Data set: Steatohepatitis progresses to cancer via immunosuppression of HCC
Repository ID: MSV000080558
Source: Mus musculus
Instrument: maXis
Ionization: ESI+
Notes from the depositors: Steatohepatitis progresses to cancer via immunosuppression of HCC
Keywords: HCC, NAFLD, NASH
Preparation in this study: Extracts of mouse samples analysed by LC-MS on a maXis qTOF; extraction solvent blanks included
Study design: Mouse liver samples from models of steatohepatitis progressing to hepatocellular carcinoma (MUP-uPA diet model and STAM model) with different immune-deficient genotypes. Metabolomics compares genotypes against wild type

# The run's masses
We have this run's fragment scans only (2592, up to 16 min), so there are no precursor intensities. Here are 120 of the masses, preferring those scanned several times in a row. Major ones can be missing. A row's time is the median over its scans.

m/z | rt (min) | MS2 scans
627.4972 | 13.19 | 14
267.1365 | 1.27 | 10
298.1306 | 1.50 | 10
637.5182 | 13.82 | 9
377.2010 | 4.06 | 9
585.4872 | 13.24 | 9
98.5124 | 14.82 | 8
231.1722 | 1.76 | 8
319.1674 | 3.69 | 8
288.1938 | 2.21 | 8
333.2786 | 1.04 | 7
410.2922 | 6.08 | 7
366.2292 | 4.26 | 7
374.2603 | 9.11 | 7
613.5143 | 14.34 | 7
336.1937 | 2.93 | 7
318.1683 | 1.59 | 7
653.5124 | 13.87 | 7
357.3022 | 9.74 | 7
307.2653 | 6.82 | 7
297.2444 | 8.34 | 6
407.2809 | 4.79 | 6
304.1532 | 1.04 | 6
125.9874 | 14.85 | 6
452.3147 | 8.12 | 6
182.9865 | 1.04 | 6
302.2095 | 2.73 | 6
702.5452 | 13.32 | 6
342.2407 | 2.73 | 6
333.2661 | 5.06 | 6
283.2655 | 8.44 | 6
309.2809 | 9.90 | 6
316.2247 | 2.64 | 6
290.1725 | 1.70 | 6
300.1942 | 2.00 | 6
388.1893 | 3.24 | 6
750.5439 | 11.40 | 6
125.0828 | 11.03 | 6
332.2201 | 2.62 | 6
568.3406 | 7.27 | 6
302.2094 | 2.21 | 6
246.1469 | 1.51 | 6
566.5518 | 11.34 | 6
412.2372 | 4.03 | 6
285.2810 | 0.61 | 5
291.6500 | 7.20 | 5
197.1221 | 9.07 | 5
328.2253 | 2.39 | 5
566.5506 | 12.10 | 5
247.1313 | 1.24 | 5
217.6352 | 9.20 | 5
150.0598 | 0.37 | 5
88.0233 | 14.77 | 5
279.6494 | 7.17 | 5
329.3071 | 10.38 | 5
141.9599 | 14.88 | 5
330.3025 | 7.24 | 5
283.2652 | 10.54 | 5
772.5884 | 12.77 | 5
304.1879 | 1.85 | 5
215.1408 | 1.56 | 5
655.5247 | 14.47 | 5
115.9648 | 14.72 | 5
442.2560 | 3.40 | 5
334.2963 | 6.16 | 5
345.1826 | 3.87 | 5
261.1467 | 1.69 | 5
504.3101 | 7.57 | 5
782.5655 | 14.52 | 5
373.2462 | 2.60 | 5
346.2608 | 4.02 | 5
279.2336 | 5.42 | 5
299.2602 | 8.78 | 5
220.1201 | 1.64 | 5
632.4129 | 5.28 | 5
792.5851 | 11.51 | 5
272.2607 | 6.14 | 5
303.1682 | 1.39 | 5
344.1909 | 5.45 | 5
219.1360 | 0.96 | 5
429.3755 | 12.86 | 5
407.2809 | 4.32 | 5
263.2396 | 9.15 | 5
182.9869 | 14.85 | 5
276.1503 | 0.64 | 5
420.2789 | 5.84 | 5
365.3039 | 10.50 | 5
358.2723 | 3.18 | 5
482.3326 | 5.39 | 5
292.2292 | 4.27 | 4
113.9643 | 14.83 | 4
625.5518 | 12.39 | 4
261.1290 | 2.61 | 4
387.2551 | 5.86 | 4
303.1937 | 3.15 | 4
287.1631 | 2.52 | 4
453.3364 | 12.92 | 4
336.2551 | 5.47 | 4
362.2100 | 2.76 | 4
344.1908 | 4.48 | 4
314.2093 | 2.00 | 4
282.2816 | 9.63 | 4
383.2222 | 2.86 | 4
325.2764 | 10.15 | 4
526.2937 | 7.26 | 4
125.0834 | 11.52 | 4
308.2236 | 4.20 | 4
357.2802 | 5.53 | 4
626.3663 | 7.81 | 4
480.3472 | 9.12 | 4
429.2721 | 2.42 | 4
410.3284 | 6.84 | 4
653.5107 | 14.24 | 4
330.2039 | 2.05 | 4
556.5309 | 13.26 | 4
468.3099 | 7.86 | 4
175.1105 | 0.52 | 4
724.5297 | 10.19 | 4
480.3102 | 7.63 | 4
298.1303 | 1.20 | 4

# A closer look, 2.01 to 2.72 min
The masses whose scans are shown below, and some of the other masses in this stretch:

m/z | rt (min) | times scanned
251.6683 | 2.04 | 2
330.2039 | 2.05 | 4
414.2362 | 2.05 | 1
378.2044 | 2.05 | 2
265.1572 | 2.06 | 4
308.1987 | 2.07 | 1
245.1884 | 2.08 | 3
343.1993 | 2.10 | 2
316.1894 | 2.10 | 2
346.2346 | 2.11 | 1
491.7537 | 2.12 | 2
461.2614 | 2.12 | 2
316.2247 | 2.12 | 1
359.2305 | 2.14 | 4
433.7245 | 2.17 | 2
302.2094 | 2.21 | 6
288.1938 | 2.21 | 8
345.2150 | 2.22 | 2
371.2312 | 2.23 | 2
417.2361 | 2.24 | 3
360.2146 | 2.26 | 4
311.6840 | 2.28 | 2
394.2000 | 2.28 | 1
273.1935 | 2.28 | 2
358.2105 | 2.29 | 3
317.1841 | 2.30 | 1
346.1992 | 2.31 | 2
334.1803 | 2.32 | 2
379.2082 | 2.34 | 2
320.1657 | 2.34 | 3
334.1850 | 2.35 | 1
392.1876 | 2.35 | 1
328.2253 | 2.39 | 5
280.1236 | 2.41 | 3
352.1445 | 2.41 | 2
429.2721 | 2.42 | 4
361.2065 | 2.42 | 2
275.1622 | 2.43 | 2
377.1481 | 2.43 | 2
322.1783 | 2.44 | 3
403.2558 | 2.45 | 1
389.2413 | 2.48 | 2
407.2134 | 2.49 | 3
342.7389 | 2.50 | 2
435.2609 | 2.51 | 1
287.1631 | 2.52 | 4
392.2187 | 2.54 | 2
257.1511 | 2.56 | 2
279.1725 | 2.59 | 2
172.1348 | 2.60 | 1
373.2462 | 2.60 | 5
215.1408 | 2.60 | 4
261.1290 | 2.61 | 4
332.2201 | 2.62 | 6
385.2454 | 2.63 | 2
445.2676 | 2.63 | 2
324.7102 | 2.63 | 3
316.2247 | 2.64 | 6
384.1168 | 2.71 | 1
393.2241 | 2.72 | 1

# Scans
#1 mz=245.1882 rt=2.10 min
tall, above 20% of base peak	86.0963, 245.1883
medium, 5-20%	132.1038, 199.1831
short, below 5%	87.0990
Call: [M+H]+ of C12H24N2O3; probably H-Ile-Leu-OH, CCC(C)C(N)C(=O)NC(CC(C)C)C(=O)O or a near isomer. Confidence 0.79.
Peak formulas, by exact mass: 86.0963 C5H12N+ loss of C7H13NO3; 132.1038 C6H14NO2+ loss of C6H11NO; 199.1831 C11H23N2O+ loss of CH2O2; 245.1883 precursor

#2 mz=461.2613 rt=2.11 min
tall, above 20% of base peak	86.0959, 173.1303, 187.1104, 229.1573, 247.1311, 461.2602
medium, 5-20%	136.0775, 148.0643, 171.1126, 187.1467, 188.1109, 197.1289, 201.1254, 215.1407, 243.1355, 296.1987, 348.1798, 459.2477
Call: Likely formula C20H36N4O8 ([M+H]+, ion C20H37N4O8+). A better scan would help confirm this. Confidence 0.82.
Peak formulas, by exact mass: 86.0959 C5H12N+; 136.0775 C8H10NO+; 171.1126 C8H15N2O2+; 173.1303 C8H17N2O2+; 187.1467 C9H19N2O2+; 197.1289 C10H17N2O2+; 201.1254 C9H17N2O3+; 215.1407 C10H19N2O3+; 243.1355 C11H19N2O4+; 247.1311 C10H19N2O5+; 296.1987 C15H26N3O3+ loss of C5H11NO5; 461.2602 precursor

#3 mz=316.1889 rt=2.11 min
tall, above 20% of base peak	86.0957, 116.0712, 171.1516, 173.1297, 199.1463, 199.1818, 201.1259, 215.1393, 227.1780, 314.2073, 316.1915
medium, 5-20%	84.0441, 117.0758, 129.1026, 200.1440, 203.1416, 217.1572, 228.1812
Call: Likely formula C14H25N3O5 ([M+H]+, ion C14H26N3O5+). Confidence 0.96.
Peak formulas, by exact mass: 84.0441 C4H6NO+; 86.0957 C5H12N+; 116.0712 C5H10NO2+; 129.1026 C6H13N2O+ loss of C8H13NO4; 171.1516 C9H19N2O+ loss of C5H7NO4; 173.1297 C8H17N2O2+ loss of C6H9NO3; 199.1463 C10H19N2O2+ loss of C4H7NO3; 199.1818 C11H23N2O+ loss of C3H3NO4; 201.1259 C9H17N2O3+ loss of C5H9NO2; 203.1416 C9H19N2O3+ loss of C5H7NO2; 215.1393 C10H19N2O3+ loss of C4H7NO2; 217.1572 C10H21N2O3+ loss of C4H5NO2; 227.1780 C12H23N2O2+ loss of C2H3NO3; 316.1915 precursor

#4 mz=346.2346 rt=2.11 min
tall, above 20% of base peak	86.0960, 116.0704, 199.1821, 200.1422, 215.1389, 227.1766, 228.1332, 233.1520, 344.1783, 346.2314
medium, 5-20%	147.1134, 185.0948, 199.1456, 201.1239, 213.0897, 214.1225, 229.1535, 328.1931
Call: Likely formula C16H31N3O5 ([M+H]+, ion C16H32N3O5+). A better scan would help confirm this. Confidence 0.90.
Peak formulas, by exact mass: 86.0960 C5H12N+; 116.0704 C5H10NO2+; 147.1134 C6H15N2O2+ loss of C10H17NO3; 199.1456 C10H19N2O2+ loss of C6H13NO3; 199.1821 C11H23N2O+ loss of C5H9NO4; 201.1239 C9H17N2O3+ loss of C7H15NO2; 214.1225 C14H16NO+; 215.1389 C10H19N2O3+ loss of C6H13NO2; 227.1766 C12H23N2O2+ loss of C4H9NO3; 228.1332 C10H18N3O3+ loss of C6H14O2; 229.1535 C11H21N2O3+ loss of C5H11NO2; 346.2314 precursor

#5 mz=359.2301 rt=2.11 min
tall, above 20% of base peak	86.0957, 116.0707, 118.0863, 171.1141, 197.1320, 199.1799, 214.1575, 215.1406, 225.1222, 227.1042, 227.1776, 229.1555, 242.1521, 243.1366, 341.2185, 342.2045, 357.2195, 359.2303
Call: [M+H]+ of C16H30N4O5; a weak lead is Gln-Val-Leu, CC(C)CC(NC(=O)C(NC(=O)C(N)CCC(N)=O)C(C)C)C(=O)O or something close to it. Confidence 0.50.
Peak formulas, by exact mass: 86.0957 C5H12N+; 116.0707 C5H10NO2+; 118.0863 C5H12NO2+; 171.1141 C8H15N2O2+ loss of C8H16N2O3; 199.1799 C11H23N2O+ loss of C5H8N2O4; 215.1406 C10H19N2O3+ loss of C6H12N2O2; 227.1042 C10H15N2O4+ loss of C6H16N2O; 227.1776 C12H23N2O2+ loss of C4H8N2O3; 229.1555 C11H21N2O3+ loss of C5H10N2O2; 242.1521 C11H20N3O3+ loss of C5H11NO2; 243.1366 C11H19N2O4+ loss of C5H12N2O; 341.2185 C16H29N4O4+ loss of H2O; 342.2045 C16H28N3O5+ loss of NH3; 359.2303 precursor

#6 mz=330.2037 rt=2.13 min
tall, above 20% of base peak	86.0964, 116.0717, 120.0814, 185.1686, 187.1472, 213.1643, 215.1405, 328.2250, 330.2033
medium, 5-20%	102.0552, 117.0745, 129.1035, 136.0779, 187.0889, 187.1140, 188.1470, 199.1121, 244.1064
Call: Likely formula C15H27N3O5 ([M+H]+, ion C15H28N3O5+). Confidence 0.86. Class: Carboxylic acids and derivatives. A better scan would help confirm this.
Peak formulas, by exact mass: 86.0964 C5H12N+; 102.0552 C4H8NO2+; 116.0717 C5H10NO2+; 120.0814 C8H10N+; 129.1035 C6H13N2O+; 136.0779 C8H10NO+ loss of C7H18N2O4; 187.1140 C13H15O+; 199.1121 C14H15O+; 215.1405 C10H19N2O3+ loss of C5H9NO2; 330.2033 precursor
Possible structures for C15H27N3O5 [M+H]+ (probability): Thr-Leu-Pro, CC(C)CC(NC(=O)C(N)C(C)O)C(=O)N1CCCC1C(=O)O, p=0.06; Thr-Ile-Pro, CCC(C)C(NC(=O)C(N)C(C)O)C(=O)N1CCCC1C(=O)O, p=0.05; something else, p=0.89

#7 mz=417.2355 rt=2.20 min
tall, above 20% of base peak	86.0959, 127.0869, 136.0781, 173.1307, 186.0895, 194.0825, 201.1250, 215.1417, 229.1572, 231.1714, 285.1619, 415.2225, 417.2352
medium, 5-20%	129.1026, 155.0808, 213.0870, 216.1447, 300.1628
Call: Tentative composition C18H33N4O7+. A better scan would help confirm this. Confidence 0.73.
Peak formulas, by exact mass: 86.0959 C5H12N+; 127.0869 C6H11N2O+; 129.1026 C6H13N2O+; 136.0781 C8H10NO+; 155.0808 C7H11N2O2+; 173.1307 C8H17N2O2+; 194.0825 C10H12NO3+; 201.1250 C9H17N2O3+; 213.0870 C9H13N2O4+; 231.1714 C11H23N2O3+ loss of C7H10N2O4; 285.1619 C17H21N2O2+; 417.2352 precursor

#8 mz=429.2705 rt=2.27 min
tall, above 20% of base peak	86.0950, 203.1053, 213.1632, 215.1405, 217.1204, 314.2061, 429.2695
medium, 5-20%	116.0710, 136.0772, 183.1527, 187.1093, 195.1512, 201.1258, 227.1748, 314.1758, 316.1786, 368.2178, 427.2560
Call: Tentative composition C20H37N4O6+. A better scan would help confirm this. Confidence 0.84.
Peak formulas, by exact mass: 86.0950 C5H12N+; 116.0710 C5H10NO2+; 136.0772 C8H10NO+; 187.1093 C8H15N2O3+; 195.1512 C11H19N2O+; 201.1258 C9H17N2O3+; 215.1405 C10H19N2O3+; 217.1204 C9H17N2O4+; 227.1748 C12H23N2O2+; 314.2061 C15H28N3O4+ loss of C5H9NO2; 316.1786 C15H26NO6+ loss of C5H11N3; 368.2178 C18H30N3O5+ loss of C2H7NO; 429.2695 precursor

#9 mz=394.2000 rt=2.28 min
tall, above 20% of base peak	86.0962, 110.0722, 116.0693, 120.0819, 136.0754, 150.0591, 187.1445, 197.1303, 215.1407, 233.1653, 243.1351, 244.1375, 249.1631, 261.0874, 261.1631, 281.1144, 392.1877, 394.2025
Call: Tentative composition C17H29N3NaO6+. This ion alone may not settle the call. Confidence 0.68.
Peak formulas, by exact mass: 86.0962 C5H12N+; 110.0722 C5H8N3+; 116.0693 C5H10NO2+; 120.0819 C8H10N+; 249.1631 C14H21N2O2+ loss of C3H8NNaO4; 261.1631 C15H21N2O2+

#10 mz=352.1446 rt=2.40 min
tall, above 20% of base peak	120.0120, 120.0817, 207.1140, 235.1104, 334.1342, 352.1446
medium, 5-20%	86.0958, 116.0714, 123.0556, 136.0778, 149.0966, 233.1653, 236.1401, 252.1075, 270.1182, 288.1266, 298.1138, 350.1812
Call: Likely formula C14H25NO7S ([M+H]+, ion C14H26NO7S+). A better scan would help confirm this. Confidence 0.72.
Peak formulas, by exact mass: 86.0958 C5H12N+; 116.0714 C5H10NO2+; 120.0120 C3H6NO2S+; 120.0817 C8H10N+; 149.0966 C10H13O+; 270.1182 C13H20NO3S+; 288.1266 C13H22NO4S+ loss of CH2O2 + H2O; 298.1138 C14H20NO4S+ loss of 3 H2O; 334.1342 C14H24NO6S+ loss of H2O; 352.1446 precursor

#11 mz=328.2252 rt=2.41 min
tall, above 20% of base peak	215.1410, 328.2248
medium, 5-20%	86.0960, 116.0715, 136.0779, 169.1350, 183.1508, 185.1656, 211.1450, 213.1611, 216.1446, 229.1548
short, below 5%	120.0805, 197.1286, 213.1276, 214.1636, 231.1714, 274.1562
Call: [M+H]+ of C16H29N3O4; a weak lead is Ile-Pro-Val, CCC(C)C(N)C(=O)N1CCCC1C(=O)NC(C(=O)O)C(C)C or something close to it. Confidence 0.51.
Peak formulas, by exact mass: 86.0960 C5H12N+; 116.0715 C5H10NO2+; 136.0779 C8H10NO+ loss of C8H20N2O3; 169.1350 C9H17N2O+ loss of C7H13NO3; 183.1508 C10H19N2O+ loss of C6H11NO3; 185.1656 C10H21N2O+ loss of C6H9NO3; 197.1286 C10H17N2O2+ loss of C6H13NO2; 211.1450 C11H19N2O2+ loss of C5H11NO2; 213.1611 C11H21N2O2+ loss of C5H9NO2; 215.1410 C10H19N2O3+ loss of C6H11NO; 229.1548 C11H21N2O3+ loss of C5H9NO; 231.1714 C11H23N2O3+ loss of C5H7NO; 328.2248 precursor
Possible structures for C16H29N3O4 [M+H]+ (probability): Ile-Pro-Val, CCC(C)C(N)C(=O)N1CCCC1C(=O)NC(C(=O)O)C(C)C, p=0.14; Leu-Pro-Val, CC(C)CC(N)C(=O)N1CCCC1C(=O)NC(C(=O)O)C(C)C, p=0.06; Leu-Val-Pro, CC(C)CC(N)C(=O)NC(C(=O)N1CCCC1C(=O)O)C(C)C, p=0.03; something else, p=0.77

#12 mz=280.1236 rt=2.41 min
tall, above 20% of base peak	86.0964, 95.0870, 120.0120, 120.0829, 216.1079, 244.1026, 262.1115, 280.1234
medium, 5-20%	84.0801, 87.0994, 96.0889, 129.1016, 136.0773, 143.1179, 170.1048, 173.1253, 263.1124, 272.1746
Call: Likely formula C11H21NO5S ([M+H]+, ion C11H22NO5S+). A better scan would help confirm this. Confidence 0.83.
Peak formulas, by exact mass: 84.0801 C5H10N+ loss of C6H12O5S; 86.0964 C5H12N+ loss of C6H10O5S; 95.0870 C7H11+ loss of C4H11NO5S; 120.0120 C3H6NO2S+ loss of C8H16O3; 136.0773 C8H10NO+; 216.1079 C10H18NO2S+ loss of CH2O2 + H2O; 244.1026 C11H18NO3S+ loss of 2 H2O; 262.1115 C11H20NO4S+ loss of H2O; 280.1234 precursor
Possible structures for C11H21NO5S [M+H]+ (probability): CCCCCC(O)C(SCC(N)C(=O)O)C(=O)O (in silico), p=0.10; something else, p=0.90

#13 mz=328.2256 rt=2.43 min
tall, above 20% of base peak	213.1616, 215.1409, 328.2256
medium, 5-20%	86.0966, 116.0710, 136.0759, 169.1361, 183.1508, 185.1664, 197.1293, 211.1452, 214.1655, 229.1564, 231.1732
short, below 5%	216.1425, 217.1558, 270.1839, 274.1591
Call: [M+H]+ of C16H29N3O4; a weak lead is Ile-Pro-Val, CCC(C)C(N)C(=O)N1CCCC1C(=O)NC(C(=O)O)C(C)C or something close to it. Confidence 0.51.
Peak formulas, by exact mass: 86.0966 C5H12N+; 116.0710 C5H10NO2+; 136.0759 C8H10NO+ loss of C8H20N2O3; 169.1361 C9H17N2O+ loss of C7H13NO3; 183.1508 C10H19N2O+ loss of C6H11NO3; 185.1664 C10H21N2O+ loss of C6H9NO3; 197.1293 C10H17N2O2+ loss of C6H13NO2; 211.1452 C11H19N2O2+ loss of C5H11NO2; 213.1616 C11H21N2O2+ loss of C5H9NO2; 215.1409 C10H19N2O3+ loss of C6H11NO; 217.1558 C10H21N2O3+ loss of C6H9NO; 229.1564 C11H21N2O3+ loss of C5H9NO; 231.1732 C11H23N2O3+ loss of C5H7NO; 270.1839 C13H24N3O3+ loss of C3H6O; 328.2256 precursor
Possible structures for C16H29N3O4 [M+H]+ (probability): Ile-Pro-Val, CCC(C)C(N)C(=O)N1CCCC1C(=O)NC(C(=O)O)C(C)C, p=0.14; Leu-Pro-Val, CC(C)CC(N)C(=O)N1CCCC1C(=O)NC(C(=O)O)C(C)C, p=0.06; Leu-Val-Pro, CC(C)CC(N)C(=O)NC(C(=O)N1CCCC1C(=O)O)C(C)C, p=0.03; something else, p=0.77

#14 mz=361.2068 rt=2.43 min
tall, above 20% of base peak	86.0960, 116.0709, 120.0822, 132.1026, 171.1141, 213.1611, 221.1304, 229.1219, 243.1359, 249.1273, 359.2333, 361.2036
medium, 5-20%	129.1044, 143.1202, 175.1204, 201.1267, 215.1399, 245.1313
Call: Tentative composition C15H29N4O6+. This ion alone may not settle the call. Confidence 0.51.
Peak formulas, by exact mass: 86.0960 C5H12N+; 116.0709 C5H10NO2+; 120.0822 C8H10N+; 129.1044 C6H13N2O+; 132.1026 C6H14NO2+; 143.1202 C7H15N2O+; 171.1141 C8H15N2O2+ loss of C7H14N2O4; 175.1204 C6H15N4O2+ loss of C9H14O4; 213.1611 C11H21N2O2+ loss of C4H8N2O4; 215.1399 C10H19N2O3+ loss of C5H10N2O3; 221.1304 C12H17N2O2+; 243.1359 C11H19N2O4+ loss of C4H10N2O2; 245.1313 C14H17N2O2+; 249.1273 C13H17N2O3+

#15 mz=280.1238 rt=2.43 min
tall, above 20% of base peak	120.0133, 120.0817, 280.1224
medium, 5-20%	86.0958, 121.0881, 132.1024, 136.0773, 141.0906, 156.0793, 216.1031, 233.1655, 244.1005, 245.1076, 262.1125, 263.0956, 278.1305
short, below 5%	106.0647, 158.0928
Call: Likely formula C11H21NO5S ([M+H]+, ion C11H22NO5S+). A better scan would help confirm this. Confidence 0.86.
Peak formulas, by exact mass: 86.0958 C5H12N+ loss of C6H10O5S; 106.0647 C7H8N+; 120.0133 C3H6NO2S+ loss of C8H16O3; 120.0817 C8H10N+; 121.0881 C5H13O3+ loss of C6H9NO2S; 132.1024 C6H14NO2+ loss of C5H8O3S; 136.0773 C8H10NO+; 141.0906 C8H13O2+ loss of C3H9NO3S; 244.1005 C11H18NO3S+ loss of 2 H2O; 262.1125 C11H20NO4S+ loss of H2O; 263.0956 C11H19O5S+ loss of NH3; 280.1224 precursor
Possible structures for C11H21NO5S [M+H]+ (probability): CCCCCC(O)C(SCC(N)C(=O)O)C(=O)O (in silico), p=0.12; something else, p=0.88

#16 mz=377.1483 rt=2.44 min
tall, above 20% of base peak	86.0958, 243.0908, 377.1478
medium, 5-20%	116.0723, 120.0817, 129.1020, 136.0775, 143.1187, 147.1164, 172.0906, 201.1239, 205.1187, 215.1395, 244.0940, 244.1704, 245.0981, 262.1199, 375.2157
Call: Tentatively Riboflavin, Cc1cc2nc3c(=O)[nH]c(=O)nc-3n(CC(O)C(O)C(O)CO)c2cc1C (C17H20N4O6, [M+H]+). A better scan would help confirm this. Confidence 0.54.
Peak formulas, by exact mass: 86.0958 C5H12N+; 116.0723 C5H10NO2+; 120.0817 C8H10N+; 129.1020 C6H13N2O+; 136.0775 C8H10NO+; 143.1187 C7H15N2O+; 147.1164 C11H15+; 201.1239 C9H17N2O3+ loss of C8H4N2O3; 243.0908 C12H11N4O2+ loss of C5H10O4; 262.1199 C13H16N3O3+ loss of C4H5NO3; 377.1478 precursor
Possible structures for C17H20N4O6 [M+H]+ (probability): Riboflavin, Cc1cc2nc3c(=O)[nH]c(=O)nc-3n(CC(O)C(O)C(O)CO)c2cc1C, p=0.54; Cc1cc2nc(-c3nnco3)c(=O)n(CC(O)C(O)C(O)CO)c2cc1C, p=0.08; Cc1cc2nc3[nH]c(=O)n(CC(O)C(O)C(O)CO)c(=O)c3nc2cc1C, p=0.05; Cc1cccc2c1nc1c(=O)n(C)c(=O)nc-1n2CC(O)C(O)C(O)CO, p=0.04; something else, p=0.29

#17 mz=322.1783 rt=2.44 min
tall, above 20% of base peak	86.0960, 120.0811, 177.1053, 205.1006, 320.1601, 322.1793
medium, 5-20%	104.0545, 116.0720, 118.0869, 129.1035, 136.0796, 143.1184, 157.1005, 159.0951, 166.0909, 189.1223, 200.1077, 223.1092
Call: [M+H]+ of C16H23N3O4; a weak lead is Gly-Phe-Val, CC(C)C(NC(=O)C(Cc1ccccc1)NC(=O)CN)C(=O)O or something close to it. Confidence 0.51.
Peak formulas, by exact mass: 86.0960 C5H12N+; 116.0720 C5H10NO2+; 118.0869 C5H12NO2+; 120.0811 C8H10N+; 129.1035 C6H13N2O+ loss of C10H11NO3; 143.1184 C7H15N2O+ loss of C9H9NO3; 157.1005 C12H13+ loss of C4H11N3O4; 189.1223 C8H17N2O3+ loss of C8H7NO; 200.1077 C13H14NO+ loss of C3H10N2O3; 223.1092 C11H15N2O3+ loss of C5H9NO; 322.1793 precursor

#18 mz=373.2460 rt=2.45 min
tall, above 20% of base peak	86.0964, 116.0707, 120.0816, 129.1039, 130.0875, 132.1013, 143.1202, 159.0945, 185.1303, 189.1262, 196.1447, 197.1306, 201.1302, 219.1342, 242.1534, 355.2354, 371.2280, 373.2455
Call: Tentative composition C17H33N4O5+. A better scan would help confirm this. Confidence 0.70.
Peak formulas, by exact mass: 86.0964 C5H12N+; 116.0707 C5H10NO2+; 120.0816 C8H10N+; 129.1039 C6H13N2O+; 130.0875 C6H12NO2+; 143.1202 C7H15N2O+; 185.1303 C9H17N2O2+ loss of C8H16N2O3; 196.1447 C10H18N3O+ loss of C7H15NO4; 197.1306 C10H17N2O2+ loss of C7H16N2O3; 201.1302 C14H17O+; 219.1342 C9H19N2O4+ loss of C8H14N2O; 355.2354 C17H31N4O4+ loss of H2O; 373.2455 precursor
Possible structures for C17H32N4O5 [M+H]+ (probability): Leu-Gln-Leu, CC(C)CC(N)C(=O)NC(CCC(N)=O)C(=O)NC(CC(C)C)C(=O)O, p=0.05; Gln-Ile-Leu, CCC(C)C(NC(=O)C(N)CCC(N)=O)C(=O)NC(CC(C)C)C(=O)O, p=0.04; CCC(C)C(NC(=O)C(NC(=O)C(CCN)NC=O)C(C)CC)C(=O)O (in silico), p=0.03; Gln-Ile-Ile, CCC(C)C(NC(=O)C(NC(=O)C(N)CCC(N)=O)C(C)CC)C(=O)O, p=0.03; something else, p=0.85

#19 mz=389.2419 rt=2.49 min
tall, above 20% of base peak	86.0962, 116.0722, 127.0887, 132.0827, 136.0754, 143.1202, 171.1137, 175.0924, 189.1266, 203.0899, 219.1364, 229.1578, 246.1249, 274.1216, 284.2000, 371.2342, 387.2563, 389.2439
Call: Likely formula C17H32N4O6 ([M+H]+, ion C17H33N4O6+). A better scan would help confirm this. Confidence 0.87.
Peak formulas, by exact mass: 86.0962 C5H12N+; 116.0722 C5H10NO2+; 127.0887 C6H11N2O+; 132.0827 C9H10N+; 136.0754 C8H10NO+; 143.1202 C7H15N2O+; 171.1137 C8H15N2O2+; 219.1364 C9H19N2O4+ loss of C8H14N2O2; 284.2000 C14H26N3O3+ loss of C3H7NO3; 371.2342 C17H31N4O5+ loss of H2O; 389.2439 precursor

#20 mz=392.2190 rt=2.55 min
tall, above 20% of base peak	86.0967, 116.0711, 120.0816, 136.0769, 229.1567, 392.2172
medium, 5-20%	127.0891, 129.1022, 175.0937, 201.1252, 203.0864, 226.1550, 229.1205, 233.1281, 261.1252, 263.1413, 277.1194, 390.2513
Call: Likely formula C20H29N3O5 ([M+H]+, ion C20H30N3O5+). Confidence 0.75.
Peak formulas, by exact mass: 86.0967 C5H12N+; 116.0711 C5H10NO2+; 120.0816 C8H10N+; 127.0891 C6H11N2O+; 129.1022 C6H13N2O+; 136.0769 C8H10NO+; 201.1252 C9H17N2O3+ loss of C11H13NO2; 203.0864 C16H11+; 226.1550 C11H20N3O2+ loss of C9H10O3; 229.1205 C10H17N2O4+ loss of C10H13NO; 229.1567 C11H21N2O3+ loss of C9H9NO2; 233.1281 C13H17N2O2+ loss of C7H13NO3; 261.1252 C14H17N2O3+ loss of C6H13NO2; 277.1194 C14H17N2O4+ loss of C6H13NO; 392.2172 precursor
Possible structures for C20H29N3O5 [M+H]+ (probability): Tyr-Pro-Ile, CCC(C)C(NC(=O)C1CCCN1C(=O)C(N)Cc1ccc(O)cc1)C(=O)O, p=0.08; Tyr-Pro-Leu, CC(C)CC(NC(=O)C1CCCN1C(=O)C(N)Cc1ccc(O)cc1)C(=O)O, p=0.07; something else, p=0.85

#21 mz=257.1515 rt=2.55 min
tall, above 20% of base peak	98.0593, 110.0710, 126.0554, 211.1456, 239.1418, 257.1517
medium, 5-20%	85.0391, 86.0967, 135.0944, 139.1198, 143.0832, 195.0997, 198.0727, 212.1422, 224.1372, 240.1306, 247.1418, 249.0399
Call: Tentative composition C12H21N2O4+. A better scan would help confirm this. Confidence 0.75.
Peak formulas, by exact mass: 85.0391 C3H5N2O+ loss of C9H16O3; 86.0967 C5H12N+ loss of C7H9NO4; 98.0593 C5H8NO+ loss of C7H13NO3; 126.0554 C6H8NO2+ loss of C6H13NO2; 143.0832 C6H11N2O2+ loss of C6H10O2; 211.1456 C11H19N2O2+ loss of CH2O2; 239.1418 C12H19N2O3+ loss of H2O; 257.1517 precursor
Possible structures for C12H20N2O4 [M+H]+ (probability): 2-amino-3-(4-hexyl-3-oxo-1,2-oxazol-5-yl)propanoic acid, CCCCCCc1c(CC(N)C(=O)O)o[nH]c1=O, p=0.06; CCC(C)C(NC(=O)C1CCC(=O)NC1)C(=O)O, p=0.03; CC(C)CC(NC(=O)C1CCC(=O)NC1)C(=O)O, p=0.03; something else, p=0.88

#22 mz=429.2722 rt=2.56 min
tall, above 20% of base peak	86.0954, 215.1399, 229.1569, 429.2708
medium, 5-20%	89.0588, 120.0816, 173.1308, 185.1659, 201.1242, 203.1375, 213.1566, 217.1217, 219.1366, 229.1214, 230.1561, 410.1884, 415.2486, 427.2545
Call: Likely formula C20H36N4O6 ([M+H]+, ion C20H37N4O6+). Confidence 0.77.
Peak formulas, by exact mass: 86.0954 C5H12N+; 120.0816 C8H10N+; 173.1308 C8H17N2O2+; 185.1659 C10H21N2O+; 201.1242 C9H17N2O3+; 215.1399 C10H19N2O3+; 229.1569 C11H21N2O3+; 230.1561 C15H20NO+; 429.2708 precursor

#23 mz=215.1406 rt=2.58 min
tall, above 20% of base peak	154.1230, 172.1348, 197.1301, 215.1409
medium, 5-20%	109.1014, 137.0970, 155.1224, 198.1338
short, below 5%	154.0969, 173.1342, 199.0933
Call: Likely formula C10H18N2O3 ([M+H]+, ion C10H19N2O3+). Confidence 0.98.
Peak formulas, by exact mass: 109.1014 C8H13+ loss of C2H6N2O3; 137.0970 C9H13O+ loss of CH6N2O2; 154.1230 C9H16NO+ loss of CH3NO2; 172.1348 C9H18NO2+ loss of HNCO; 197.1301 C10H17N2O2+ loss of H2O; 215.1409 precursor
Possible structures for C10H18N2O3 [M+H]+ (probability): Dethiobiotin, CC1NC(=O)NC1CCCCCC(=O)O, p=0.39; 2-[1-[(carbamoylamino)methyl]cyclohexyl]acetic acid, NC(=O)NCC1(CC(=O)O)CCCCC1, p=0.16; something else, p=0.45

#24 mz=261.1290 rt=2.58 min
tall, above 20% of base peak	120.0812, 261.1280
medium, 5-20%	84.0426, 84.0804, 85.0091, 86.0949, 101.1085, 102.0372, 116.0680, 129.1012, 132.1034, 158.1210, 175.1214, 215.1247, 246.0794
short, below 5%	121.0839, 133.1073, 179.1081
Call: Tentative composition C11H21N2O3S+. A better scan would help confirm this. Confidence 0.74.
Peak formulas, by exact mass: 84.0804 C5H10N+ loss of C6H11NO3S; 101.1085 C5H13N2+ loss of C6H8O3S; 102.0372 C4H8NS+ loss of C7H13NO3; 120.0812 C8H10N+; 129.1012 C6H13N2O+ loss of C5H8O2S; 132.1034 C6H14NO2+ loss of C5H7NOS; 179.1081 C11H15O2+; 215.1247 C10H19N2OS+ loss of CH2O2; 261.1280 precursor

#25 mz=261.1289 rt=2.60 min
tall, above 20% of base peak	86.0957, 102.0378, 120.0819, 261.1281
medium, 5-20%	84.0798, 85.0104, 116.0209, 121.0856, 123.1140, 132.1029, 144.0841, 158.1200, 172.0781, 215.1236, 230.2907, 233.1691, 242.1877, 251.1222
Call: Tentative composition C11H21N2O3S+. A better scan would help confirm this. Confidence 0.68.
Peak formulas, by exact mass: 84.0798 C5H10N+ loss of C6H11NO3S; 85.0104 C4H5S+ loss of C7H16N2O3; 86.0957 C5H12N+ loss of C6H9NO3S; 102.0378 C4H8NS+ loss of C7H13NO3; 120.0819 C8H10N+; 132.1029 C6H14NO2+ loss of C5H7NOS; 144.0841 C7H14NS+ loss of C4H7NO3; 158.1200 C8H16NO2+ loss of C3H5NOS; 172.0781 C8H14NOS+ loss of C3H7NO2; 215.1236 C10H19N2OS+ loss of CH2O2; 261.1281 precursor

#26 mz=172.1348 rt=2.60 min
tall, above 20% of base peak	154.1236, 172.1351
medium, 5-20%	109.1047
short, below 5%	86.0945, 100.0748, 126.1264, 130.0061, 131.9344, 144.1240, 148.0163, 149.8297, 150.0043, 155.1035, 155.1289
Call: Ion formula C9H18NO2+; adduct and structure open. May be an in-source fragment. Confidence 0.98.
Peak formulas, by exact mass: 100.0748 C5H10NO+ loss of C4H8O; 126.1264 C8H16N+ loss of CH2O2; 154.1236 C9H16NO+ loss of H2O; 172.1351 precursor

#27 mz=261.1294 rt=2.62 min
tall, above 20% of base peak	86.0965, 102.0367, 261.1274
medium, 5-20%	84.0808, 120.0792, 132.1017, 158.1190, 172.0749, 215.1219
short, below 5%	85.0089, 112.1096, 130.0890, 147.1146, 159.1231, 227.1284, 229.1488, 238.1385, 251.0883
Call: Tentative composition C11H21N2O3S+. Confidence 0.80.
Peak formulas, by exact mass: 84.0808 C5H10N+ loss of C6H11NO3S; 86.0965 C5H12N+ loss of C6H9NO3S; 102.0367 C4H8NS+ loss of C7H13NO3; 132.1017 C6H14NO2+ loss of C5H7NOS; 147.1146 C6H15N2O2+ loss of C5H6OS; 158.1190 C8H16NO2+ loss of C3H5NOS; 215.1219 C10H19N2OS+ loss of CH2O2; 261.1274 precursor

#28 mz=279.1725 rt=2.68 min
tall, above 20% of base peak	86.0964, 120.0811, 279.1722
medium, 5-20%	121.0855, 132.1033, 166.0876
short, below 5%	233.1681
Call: [M+H]+ of C15H22N2O3; a weak lead is H-Phe-Leu-OH, CC(C)CC(NC(=O)C(N)Cc1ccccc1)C(=O)O or something close to it. Confidence 0.55.
Peak formulas, by exact mass: 86.0964 C5H12N+ loss of C10H11NO3; 120.0811 C8H10N+ loss of C7H13NO3; 132.1033 C6H14NO2+ loss of C9H9NO; 166.0876 C9H12NO2+ loss of C6H11NO; 233.1681 C14H21N2O+ loss of CH2O2; 279.1722 precursor

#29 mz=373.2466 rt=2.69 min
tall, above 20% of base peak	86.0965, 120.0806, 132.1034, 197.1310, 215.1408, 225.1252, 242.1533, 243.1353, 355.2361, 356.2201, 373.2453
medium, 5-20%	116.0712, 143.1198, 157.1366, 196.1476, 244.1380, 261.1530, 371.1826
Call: Likely formula C17H32N4O5 ([M+H]+, ion C17H33N4O5+). Confidence 0.95.
Peak formulas, by exact mass: 86.0965 C5H12N+; 116.0712 C5H10NO2+; 120.0806 C8H10N+; 132.1034 C6H14NO2+; 143.1198 C7H15N2O+; 197.1310 C10H17N2O2+ loss of C7H16N2O3; 215.1408 C10H19N2O3+ loss of C7H14N2O2; 225.1252 C11H17N2O3+ loss of C6H16N2O2; 243.1353 C11H19N2O4+ loss of C6H14N2O; 355.2361 C17H31N4O4+ loss of H2O; 356.2201 C17H30N3O5+ loss of NH3; 373.2453 precursor
Possible structures for C17H32N4O5 [M+H]+ (probability): Gln-Leu-Leu, CC(C)CC(NC(=O)C(CC(C)C)NC(=O)C(N)CCC(N)=O)C(=O)O, p=0.06; Gln-Ile-Leu, CCC(C)C(NC(=O)C(N)CCC(N)=O)C(=O)NC(CC(C)C)C(=O)O, p=0.04; Gln-Leu-Ile, CCC(C)C(NC(=O)C(CC(C)C)NC(=O)C(N)CCC(N)=O)C(=O)O, p=0.03; something else, p=0.87

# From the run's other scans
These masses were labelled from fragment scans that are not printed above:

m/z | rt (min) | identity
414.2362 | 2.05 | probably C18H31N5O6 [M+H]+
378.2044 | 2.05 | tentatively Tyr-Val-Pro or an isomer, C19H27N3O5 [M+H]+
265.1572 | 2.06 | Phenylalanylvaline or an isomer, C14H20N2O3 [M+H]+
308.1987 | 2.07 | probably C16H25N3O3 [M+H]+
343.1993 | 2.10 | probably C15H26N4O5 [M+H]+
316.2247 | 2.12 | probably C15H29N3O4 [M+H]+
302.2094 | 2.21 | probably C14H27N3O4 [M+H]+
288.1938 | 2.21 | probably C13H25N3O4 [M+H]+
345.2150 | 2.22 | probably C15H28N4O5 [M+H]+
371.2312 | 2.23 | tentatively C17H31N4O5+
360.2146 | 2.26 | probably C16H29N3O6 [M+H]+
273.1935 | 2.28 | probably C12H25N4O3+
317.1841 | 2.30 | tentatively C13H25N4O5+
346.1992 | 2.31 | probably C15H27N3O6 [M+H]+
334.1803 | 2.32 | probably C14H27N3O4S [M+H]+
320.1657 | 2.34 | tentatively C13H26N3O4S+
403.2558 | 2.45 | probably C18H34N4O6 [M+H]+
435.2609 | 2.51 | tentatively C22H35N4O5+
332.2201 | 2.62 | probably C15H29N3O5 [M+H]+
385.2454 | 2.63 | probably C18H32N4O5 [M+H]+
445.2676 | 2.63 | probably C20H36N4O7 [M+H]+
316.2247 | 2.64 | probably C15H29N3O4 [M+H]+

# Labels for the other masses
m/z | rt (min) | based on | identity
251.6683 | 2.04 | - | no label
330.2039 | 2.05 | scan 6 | probably C15H27N3O5 [M+H]+
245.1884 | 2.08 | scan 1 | likely H-Ile-Leu-OH or an isomer, C12H24N2O3 [M+H]+
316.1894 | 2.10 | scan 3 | probably C14H25N3O5 [M+H]+
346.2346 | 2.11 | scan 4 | probably C16H31N3O5 [M+H]+
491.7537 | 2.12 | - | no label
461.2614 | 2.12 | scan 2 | probably C20H36N4O8 [M+H]+
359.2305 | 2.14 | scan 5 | tentatively Gln-Val-Leu or an isomer, C16H30N4O5 [M+H]+
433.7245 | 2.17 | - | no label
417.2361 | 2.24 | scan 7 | tentatively C18H33N4O7+
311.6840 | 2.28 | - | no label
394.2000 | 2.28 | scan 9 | tentatively C17H29N3NaO6+
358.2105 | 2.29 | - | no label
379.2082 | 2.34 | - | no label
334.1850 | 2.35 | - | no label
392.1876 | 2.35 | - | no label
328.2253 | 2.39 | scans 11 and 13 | tentatively Ile-Pro-Val or an isomer, C16H29N3O4 [M+H]+
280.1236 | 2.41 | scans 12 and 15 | probably C11H21NO5S [M+H]+
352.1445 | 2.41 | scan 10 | probably C14H25NO7S [M+H]+
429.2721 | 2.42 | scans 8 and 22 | probably C20H36N4O6 [M+H]+
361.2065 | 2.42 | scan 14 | tentatively C15H29N4O6+
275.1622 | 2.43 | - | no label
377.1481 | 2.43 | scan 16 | tentatively Riboflavin, C17H20N4O6 [M+H]+
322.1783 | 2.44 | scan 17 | tentatively Gly-Phe-Val or an isomer, C16H23N3O4 [M+H]+
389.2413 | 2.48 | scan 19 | probably C17H32N4O6 [M+H]+
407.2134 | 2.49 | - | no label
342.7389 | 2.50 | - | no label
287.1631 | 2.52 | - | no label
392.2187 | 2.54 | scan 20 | probably C20H29N3O5 [M+H]+
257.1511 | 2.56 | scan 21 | tentatively C12H21N2O4+
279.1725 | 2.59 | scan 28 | tentatively H-Phe-Leu-OH or an isomer, C15H22N2O3 [M+H]+
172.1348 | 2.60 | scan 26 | C9H18NO2+
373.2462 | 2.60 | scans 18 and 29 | probably C17H32N4O5 [M+H]+
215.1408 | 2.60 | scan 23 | probably C10H18N2O3 [M+H]+
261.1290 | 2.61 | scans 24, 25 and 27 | tentatively C11H21N2O3S+
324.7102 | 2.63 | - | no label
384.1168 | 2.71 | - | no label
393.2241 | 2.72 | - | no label